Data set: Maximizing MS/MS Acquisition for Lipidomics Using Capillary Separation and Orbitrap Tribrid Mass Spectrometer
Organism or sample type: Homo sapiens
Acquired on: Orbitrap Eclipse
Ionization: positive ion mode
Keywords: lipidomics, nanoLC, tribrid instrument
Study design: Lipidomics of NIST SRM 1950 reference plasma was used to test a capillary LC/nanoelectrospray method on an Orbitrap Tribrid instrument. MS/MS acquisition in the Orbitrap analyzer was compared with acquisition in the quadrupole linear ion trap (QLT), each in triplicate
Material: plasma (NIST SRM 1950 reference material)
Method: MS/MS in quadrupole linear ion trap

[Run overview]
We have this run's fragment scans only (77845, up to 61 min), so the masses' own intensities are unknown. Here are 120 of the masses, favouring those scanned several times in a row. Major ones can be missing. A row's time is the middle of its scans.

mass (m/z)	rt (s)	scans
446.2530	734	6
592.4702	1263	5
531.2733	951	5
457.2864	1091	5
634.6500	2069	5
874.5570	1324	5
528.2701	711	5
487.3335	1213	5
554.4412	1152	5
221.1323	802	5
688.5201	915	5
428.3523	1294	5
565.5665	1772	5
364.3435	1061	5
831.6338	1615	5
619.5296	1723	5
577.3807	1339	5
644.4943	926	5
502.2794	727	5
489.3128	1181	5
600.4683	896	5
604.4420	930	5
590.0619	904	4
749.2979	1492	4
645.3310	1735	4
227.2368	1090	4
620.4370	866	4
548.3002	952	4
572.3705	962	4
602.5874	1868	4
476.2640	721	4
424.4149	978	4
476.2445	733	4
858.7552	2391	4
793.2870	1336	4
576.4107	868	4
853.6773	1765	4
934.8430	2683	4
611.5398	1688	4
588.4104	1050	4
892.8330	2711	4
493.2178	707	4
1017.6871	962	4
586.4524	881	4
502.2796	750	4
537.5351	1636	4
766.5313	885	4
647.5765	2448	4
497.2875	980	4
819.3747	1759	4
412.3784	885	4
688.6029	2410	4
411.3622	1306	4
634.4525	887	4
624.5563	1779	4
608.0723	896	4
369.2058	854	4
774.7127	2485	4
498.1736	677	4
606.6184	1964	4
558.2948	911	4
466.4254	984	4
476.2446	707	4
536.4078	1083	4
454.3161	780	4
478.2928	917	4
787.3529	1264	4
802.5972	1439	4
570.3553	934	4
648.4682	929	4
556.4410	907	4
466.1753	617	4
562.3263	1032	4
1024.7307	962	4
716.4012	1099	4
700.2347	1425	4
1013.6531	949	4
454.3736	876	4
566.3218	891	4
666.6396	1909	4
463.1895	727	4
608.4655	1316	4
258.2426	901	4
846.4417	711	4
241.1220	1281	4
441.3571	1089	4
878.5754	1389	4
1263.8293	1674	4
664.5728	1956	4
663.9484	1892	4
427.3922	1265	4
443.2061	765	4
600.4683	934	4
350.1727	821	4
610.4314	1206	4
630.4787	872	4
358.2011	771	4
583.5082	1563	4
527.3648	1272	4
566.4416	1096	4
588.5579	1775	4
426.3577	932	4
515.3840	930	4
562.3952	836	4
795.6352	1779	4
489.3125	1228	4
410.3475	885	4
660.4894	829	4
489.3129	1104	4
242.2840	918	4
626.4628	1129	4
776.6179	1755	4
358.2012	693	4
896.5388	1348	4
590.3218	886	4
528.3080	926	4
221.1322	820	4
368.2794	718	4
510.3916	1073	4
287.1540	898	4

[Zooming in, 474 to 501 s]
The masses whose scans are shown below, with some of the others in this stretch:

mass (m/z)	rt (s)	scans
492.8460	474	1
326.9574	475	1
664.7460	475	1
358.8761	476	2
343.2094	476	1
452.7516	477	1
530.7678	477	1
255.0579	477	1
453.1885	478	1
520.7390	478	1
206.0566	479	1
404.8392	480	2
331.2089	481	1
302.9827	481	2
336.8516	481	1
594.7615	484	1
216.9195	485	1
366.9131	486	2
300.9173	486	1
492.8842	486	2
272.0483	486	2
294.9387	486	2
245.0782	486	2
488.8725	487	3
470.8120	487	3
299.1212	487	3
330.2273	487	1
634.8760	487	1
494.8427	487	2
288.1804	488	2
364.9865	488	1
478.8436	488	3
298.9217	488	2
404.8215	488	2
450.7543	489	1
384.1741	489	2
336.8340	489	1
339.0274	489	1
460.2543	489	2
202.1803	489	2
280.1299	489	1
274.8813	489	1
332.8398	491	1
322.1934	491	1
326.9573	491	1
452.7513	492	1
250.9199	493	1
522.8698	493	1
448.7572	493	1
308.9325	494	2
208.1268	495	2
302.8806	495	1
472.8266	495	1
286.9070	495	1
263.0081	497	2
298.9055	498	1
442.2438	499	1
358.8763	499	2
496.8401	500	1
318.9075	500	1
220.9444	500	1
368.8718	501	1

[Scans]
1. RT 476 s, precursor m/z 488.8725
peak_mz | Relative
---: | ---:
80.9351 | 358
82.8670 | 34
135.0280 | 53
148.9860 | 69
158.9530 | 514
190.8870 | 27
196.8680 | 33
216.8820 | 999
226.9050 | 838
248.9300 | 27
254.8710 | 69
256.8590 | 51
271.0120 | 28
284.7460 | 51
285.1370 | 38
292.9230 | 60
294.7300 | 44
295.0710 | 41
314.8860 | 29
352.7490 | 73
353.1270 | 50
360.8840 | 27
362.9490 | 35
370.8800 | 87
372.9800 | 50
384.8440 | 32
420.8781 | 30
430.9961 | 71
Likely inorganic or metal-containing ion. Confidence 0.65.

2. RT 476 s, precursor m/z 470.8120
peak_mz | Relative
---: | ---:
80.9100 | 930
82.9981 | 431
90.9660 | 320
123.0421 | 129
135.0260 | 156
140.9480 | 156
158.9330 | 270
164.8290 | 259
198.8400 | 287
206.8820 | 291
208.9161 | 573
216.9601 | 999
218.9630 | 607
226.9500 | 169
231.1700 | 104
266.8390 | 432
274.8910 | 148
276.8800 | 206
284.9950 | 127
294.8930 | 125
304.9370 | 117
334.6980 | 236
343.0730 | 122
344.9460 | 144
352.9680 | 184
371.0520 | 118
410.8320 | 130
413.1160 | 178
Likely inorganic or metal-containing ion. Confidence 0.65.

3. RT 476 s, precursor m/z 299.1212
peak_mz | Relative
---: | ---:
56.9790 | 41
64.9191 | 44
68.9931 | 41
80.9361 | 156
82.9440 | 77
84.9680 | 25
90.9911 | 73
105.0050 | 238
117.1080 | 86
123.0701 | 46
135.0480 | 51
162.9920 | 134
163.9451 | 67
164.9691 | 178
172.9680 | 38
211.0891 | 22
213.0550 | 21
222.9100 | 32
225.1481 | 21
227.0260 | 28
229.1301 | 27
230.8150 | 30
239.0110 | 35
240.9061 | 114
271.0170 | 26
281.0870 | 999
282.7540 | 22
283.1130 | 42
Tentative formulas, best first: C17H19N2OS+ 0.23.

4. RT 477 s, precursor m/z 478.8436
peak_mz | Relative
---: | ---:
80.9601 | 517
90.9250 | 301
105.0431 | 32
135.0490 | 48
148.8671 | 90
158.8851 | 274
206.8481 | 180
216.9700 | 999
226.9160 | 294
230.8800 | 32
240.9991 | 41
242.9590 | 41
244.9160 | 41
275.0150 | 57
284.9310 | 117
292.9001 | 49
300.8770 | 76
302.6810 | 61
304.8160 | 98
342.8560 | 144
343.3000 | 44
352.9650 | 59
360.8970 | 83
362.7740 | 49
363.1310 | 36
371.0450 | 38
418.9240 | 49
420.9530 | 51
Likely inorganic or metal-containing ion. Confidence 0.65.

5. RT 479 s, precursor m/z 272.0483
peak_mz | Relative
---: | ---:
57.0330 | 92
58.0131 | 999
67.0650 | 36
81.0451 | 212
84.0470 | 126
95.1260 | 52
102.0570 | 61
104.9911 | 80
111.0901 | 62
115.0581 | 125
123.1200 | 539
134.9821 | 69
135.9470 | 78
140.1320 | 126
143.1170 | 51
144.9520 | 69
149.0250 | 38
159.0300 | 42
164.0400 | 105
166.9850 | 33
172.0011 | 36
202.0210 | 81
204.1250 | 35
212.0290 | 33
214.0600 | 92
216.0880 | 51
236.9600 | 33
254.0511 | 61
Unassigned.

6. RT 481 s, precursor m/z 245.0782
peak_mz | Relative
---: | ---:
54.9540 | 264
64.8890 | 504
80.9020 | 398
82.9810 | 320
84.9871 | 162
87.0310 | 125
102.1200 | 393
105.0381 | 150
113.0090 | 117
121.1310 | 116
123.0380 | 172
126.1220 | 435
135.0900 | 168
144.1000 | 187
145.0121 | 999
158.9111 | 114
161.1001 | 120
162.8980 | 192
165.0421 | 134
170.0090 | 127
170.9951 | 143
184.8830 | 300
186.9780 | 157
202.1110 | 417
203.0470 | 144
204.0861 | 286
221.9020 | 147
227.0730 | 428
Tentative composition C12H14NaO4+. This scan alone may not settle the call.

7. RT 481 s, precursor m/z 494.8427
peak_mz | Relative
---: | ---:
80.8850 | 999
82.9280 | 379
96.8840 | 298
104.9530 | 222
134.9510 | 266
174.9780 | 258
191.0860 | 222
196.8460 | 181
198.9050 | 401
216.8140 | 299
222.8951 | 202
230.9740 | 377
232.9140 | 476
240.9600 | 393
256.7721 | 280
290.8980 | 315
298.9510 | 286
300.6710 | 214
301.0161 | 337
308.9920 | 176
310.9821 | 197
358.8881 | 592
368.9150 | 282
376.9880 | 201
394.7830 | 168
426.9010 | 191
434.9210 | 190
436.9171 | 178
Likely inorganic or metal-containing ion. Confidence 0.65.

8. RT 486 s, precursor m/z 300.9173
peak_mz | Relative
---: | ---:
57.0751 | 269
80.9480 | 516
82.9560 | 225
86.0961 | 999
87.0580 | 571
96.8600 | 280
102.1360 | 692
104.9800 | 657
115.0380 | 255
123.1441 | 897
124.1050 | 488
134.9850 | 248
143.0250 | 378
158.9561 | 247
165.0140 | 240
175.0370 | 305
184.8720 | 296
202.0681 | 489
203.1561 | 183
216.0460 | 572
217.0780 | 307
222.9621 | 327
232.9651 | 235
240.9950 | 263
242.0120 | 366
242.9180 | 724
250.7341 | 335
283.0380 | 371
No annotation.

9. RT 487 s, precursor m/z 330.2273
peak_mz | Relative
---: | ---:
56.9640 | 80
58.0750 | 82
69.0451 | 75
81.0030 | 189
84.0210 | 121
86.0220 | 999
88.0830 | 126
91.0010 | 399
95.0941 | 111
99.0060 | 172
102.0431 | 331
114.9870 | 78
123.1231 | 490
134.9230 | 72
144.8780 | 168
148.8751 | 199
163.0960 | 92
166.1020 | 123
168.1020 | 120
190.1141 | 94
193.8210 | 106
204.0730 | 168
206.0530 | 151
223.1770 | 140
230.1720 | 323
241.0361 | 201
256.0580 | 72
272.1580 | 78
Tentative composition C17H32NO5+. Some main peaks are unassigned, so the spectrum may be mixed.

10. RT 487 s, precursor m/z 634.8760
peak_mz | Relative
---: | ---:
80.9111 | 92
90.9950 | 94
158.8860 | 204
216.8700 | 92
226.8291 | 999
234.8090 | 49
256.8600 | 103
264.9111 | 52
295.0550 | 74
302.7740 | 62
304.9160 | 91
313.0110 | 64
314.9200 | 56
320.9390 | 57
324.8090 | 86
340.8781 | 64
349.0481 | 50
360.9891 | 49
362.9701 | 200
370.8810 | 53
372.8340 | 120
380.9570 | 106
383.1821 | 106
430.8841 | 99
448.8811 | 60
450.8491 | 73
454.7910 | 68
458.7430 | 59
Likely salt cluster ion. Confidence 0.65.

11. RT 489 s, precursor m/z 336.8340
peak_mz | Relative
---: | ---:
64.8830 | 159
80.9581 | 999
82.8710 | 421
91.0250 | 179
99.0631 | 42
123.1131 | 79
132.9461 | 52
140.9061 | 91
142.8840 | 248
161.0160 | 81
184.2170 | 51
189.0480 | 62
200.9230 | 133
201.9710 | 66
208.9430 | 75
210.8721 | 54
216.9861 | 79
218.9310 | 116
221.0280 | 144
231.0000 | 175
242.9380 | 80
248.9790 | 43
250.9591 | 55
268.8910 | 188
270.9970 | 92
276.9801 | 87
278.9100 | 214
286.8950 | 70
Likely inorganic or metal-containing ion. Confidence 0.65.

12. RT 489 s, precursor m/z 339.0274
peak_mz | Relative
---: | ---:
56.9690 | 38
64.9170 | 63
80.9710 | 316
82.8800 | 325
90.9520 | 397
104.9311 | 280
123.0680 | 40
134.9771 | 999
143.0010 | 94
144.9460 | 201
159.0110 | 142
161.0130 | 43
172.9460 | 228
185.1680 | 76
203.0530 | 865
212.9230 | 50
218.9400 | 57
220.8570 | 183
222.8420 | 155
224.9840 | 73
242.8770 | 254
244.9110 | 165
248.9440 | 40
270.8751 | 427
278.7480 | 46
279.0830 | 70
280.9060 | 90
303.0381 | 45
Likely inorganic or metal-containing ion. Confidence 0.65.

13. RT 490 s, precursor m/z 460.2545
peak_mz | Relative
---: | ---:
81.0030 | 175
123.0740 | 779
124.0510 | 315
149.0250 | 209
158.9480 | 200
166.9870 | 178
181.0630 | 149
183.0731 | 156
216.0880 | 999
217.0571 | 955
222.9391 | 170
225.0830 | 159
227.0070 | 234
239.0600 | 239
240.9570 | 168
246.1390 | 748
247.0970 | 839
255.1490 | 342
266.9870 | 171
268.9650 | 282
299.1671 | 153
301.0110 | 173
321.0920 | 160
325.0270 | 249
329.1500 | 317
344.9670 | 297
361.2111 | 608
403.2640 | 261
Tentative composition C22H38NO9+. This scan alone may not settle the call.

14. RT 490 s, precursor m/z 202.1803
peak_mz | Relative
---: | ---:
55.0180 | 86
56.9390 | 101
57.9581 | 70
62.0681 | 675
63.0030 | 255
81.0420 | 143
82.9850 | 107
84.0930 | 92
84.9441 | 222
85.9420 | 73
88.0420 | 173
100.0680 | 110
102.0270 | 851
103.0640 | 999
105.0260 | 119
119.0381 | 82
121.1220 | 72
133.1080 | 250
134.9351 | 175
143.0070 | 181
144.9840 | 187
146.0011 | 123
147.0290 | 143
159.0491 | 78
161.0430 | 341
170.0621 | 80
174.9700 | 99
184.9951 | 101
Tentative composition C11H24NO2+. Some main peaks are unassigned, so the spectrum may be mixed.

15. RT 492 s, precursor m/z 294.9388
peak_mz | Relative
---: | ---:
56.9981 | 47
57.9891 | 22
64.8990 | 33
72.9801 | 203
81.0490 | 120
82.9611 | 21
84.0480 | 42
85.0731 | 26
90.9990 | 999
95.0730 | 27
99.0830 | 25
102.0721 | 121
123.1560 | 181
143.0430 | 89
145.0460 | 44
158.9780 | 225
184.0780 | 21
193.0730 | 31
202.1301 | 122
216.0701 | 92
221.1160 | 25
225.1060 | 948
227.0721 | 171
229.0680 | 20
Likely salt cluster ion. This scan alone may not settle the call. Confidence 0.87.

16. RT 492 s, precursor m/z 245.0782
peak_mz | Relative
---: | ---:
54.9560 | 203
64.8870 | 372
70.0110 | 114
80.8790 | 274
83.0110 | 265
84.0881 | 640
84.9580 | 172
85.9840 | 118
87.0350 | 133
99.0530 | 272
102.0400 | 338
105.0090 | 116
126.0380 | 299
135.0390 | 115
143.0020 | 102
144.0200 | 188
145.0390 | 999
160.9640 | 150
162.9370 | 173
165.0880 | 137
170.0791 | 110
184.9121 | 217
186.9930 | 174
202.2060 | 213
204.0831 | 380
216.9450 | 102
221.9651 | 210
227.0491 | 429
Tentative composition C12H14NaO4+. This scan alone may not settle the call.

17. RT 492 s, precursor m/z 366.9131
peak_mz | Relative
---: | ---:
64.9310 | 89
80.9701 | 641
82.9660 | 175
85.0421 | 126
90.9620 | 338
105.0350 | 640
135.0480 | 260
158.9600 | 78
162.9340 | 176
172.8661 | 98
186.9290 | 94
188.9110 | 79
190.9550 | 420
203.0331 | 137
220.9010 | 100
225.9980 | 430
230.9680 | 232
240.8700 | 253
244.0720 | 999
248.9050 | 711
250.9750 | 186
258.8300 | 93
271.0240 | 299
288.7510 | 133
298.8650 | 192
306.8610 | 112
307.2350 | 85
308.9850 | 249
Likely inorganic or metal-containing ion. Confidence 0.65.

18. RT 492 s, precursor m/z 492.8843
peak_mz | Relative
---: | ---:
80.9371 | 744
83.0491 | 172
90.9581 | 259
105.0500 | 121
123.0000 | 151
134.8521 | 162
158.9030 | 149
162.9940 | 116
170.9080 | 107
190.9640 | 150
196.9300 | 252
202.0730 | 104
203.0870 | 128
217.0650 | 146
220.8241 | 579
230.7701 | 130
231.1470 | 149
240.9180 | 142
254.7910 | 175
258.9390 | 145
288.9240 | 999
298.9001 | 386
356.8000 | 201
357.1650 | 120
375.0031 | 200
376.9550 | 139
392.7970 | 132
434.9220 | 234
Likely inorganic or metal-containing ion. Confidence 0.65.

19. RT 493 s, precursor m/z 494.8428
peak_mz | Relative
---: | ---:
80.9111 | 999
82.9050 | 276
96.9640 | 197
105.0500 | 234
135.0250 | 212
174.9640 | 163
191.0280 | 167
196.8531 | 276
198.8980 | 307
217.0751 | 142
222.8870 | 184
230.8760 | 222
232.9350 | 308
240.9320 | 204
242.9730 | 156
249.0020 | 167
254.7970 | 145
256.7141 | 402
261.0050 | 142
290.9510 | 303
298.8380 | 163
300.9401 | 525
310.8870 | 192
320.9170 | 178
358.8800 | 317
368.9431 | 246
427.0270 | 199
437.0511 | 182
Likely inorganic or metal-containing ion. Confidence 0.65.

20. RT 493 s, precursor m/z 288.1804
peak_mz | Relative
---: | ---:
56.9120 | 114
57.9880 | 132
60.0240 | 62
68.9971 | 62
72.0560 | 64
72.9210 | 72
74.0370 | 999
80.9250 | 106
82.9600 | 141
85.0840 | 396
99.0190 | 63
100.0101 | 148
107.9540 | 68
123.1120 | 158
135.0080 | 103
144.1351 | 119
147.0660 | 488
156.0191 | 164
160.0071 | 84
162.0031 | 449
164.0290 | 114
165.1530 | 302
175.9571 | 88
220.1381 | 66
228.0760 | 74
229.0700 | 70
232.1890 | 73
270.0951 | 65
No annotation.

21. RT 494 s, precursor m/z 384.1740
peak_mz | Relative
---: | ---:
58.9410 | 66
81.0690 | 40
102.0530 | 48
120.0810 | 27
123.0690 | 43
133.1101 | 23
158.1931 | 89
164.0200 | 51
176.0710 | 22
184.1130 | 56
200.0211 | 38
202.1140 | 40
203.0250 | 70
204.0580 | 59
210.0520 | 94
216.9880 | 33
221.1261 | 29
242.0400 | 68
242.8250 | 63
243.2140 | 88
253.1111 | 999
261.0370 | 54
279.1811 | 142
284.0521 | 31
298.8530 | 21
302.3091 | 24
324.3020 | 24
Tentative composition C21H26N3O2S+.

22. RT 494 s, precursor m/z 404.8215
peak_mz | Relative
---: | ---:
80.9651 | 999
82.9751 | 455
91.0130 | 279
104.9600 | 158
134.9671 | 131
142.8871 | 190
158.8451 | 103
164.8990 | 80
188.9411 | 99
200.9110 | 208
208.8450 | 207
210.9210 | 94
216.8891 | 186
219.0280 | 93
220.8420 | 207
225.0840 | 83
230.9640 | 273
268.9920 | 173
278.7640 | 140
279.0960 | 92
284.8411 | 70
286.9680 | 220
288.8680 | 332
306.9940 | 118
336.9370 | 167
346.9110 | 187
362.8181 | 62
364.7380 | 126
Likely inorganic or metal-containing ion. Confidence 0.65.

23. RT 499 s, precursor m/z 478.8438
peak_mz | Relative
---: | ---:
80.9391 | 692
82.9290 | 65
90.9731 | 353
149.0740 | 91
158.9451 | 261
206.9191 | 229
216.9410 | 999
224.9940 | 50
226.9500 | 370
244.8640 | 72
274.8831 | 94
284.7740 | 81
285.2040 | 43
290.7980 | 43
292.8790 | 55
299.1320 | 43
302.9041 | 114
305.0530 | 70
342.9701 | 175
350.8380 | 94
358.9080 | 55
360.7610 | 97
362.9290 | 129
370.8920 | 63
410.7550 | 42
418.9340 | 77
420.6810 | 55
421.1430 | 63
Likely inorganic or metal-containing ion. Confidence 0.65.

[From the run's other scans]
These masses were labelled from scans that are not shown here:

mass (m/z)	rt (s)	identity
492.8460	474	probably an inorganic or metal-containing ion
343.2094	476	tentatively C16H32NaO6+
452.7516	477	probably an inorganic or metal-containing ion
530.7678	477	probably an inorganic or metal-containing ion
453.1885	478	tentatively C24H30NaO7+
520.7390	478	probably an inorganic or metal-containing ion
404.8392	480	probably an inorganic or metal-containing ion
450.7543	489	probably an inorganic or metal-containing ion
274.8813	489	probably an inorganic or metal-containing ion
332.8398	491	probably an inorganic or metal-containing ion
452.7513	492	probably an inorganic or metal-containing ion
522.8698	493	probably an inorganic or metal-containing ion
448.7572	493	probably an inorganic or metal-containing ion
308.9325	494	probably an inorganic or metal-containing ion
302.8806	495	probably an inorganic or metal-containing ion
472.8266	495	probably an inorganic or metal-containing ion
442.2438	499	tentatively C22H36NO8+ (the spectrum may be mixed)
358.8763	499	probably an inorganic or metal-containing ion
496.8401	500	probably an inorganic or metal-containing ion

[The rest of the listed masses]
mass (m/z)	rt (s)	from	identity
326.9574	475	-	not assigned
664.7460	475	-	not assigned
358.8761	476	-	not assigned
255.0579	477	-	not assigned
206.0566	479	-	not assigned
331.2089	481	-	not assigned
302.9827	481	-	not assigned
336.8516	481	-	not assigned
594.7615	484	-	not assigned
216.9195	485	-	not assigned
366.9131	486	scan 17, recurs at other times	probably an inorganic or metal-containing ion (perhaps background, or a peak's tail)
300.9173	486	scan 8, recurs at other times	not assigned (perhaps background, or a peak's tail)
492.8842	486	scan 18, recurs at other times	probably an inorganic or metal-containing ion (perhaps background, or a peak's tail)
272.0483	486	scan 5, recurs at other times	not assigned (perhaps background, or a peak's tail)
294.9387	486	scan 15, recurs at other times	probably a salt cluster ion (perhaps background, or a peak's tail)
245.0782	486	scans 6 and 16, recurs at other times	tentatively C12H14NaO4+ (perhaps background, or a peak's tail)
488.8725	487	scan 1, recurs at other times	probably an inorganic or metal-containing ion (perhaps background, or a peak's tail)
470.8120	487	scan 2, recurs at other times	probably an inorganic or metal-containing ion (perhaps background, or a peak's tail)
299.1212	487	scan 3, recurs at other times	not assigned (perhaps background, or a peak's tail)
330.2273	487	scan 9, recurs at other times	tentatively C17H32NO5+ (the spectrum may be mixed) (perhaps background, or a peak's tail)
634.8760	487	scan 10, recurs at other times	probably a salt cluster ion (perhaps background, or a peak's tail)
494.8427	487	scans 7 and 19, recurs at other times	probably an inorganic or metal-containing ion (perhaps background, or a peak's tail)
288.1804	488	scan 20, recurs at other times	not assigned (perhaps background, or a peak's tail)
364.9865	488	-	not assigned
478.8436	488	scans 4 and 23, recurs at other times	probably an inorganic or metal-containing ion (perhaps background, or a peak's tail)
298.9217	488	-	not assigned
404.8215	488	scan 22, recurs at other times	probably an inorganic or metal-containing ion (perhaps background, or a peak's tail)
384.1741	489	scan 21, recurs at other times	tentatively C21H26N3O2S+ (perhaps background, or a peak's tail)
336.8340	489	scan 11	probably an inorganic or metal-containing ion
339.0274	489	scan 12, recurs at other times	probably an inorganic or metal-containing ion (perhaps background, or a peak's tail)
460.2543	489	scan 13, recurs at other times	tentatively C22H38NO9+ (perhaps background, or a peak's tail)
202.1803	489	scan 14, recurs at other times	tentatively C11H24NO2+ (the spectrum may be mixed) (perhaps background, or a peak's tail)
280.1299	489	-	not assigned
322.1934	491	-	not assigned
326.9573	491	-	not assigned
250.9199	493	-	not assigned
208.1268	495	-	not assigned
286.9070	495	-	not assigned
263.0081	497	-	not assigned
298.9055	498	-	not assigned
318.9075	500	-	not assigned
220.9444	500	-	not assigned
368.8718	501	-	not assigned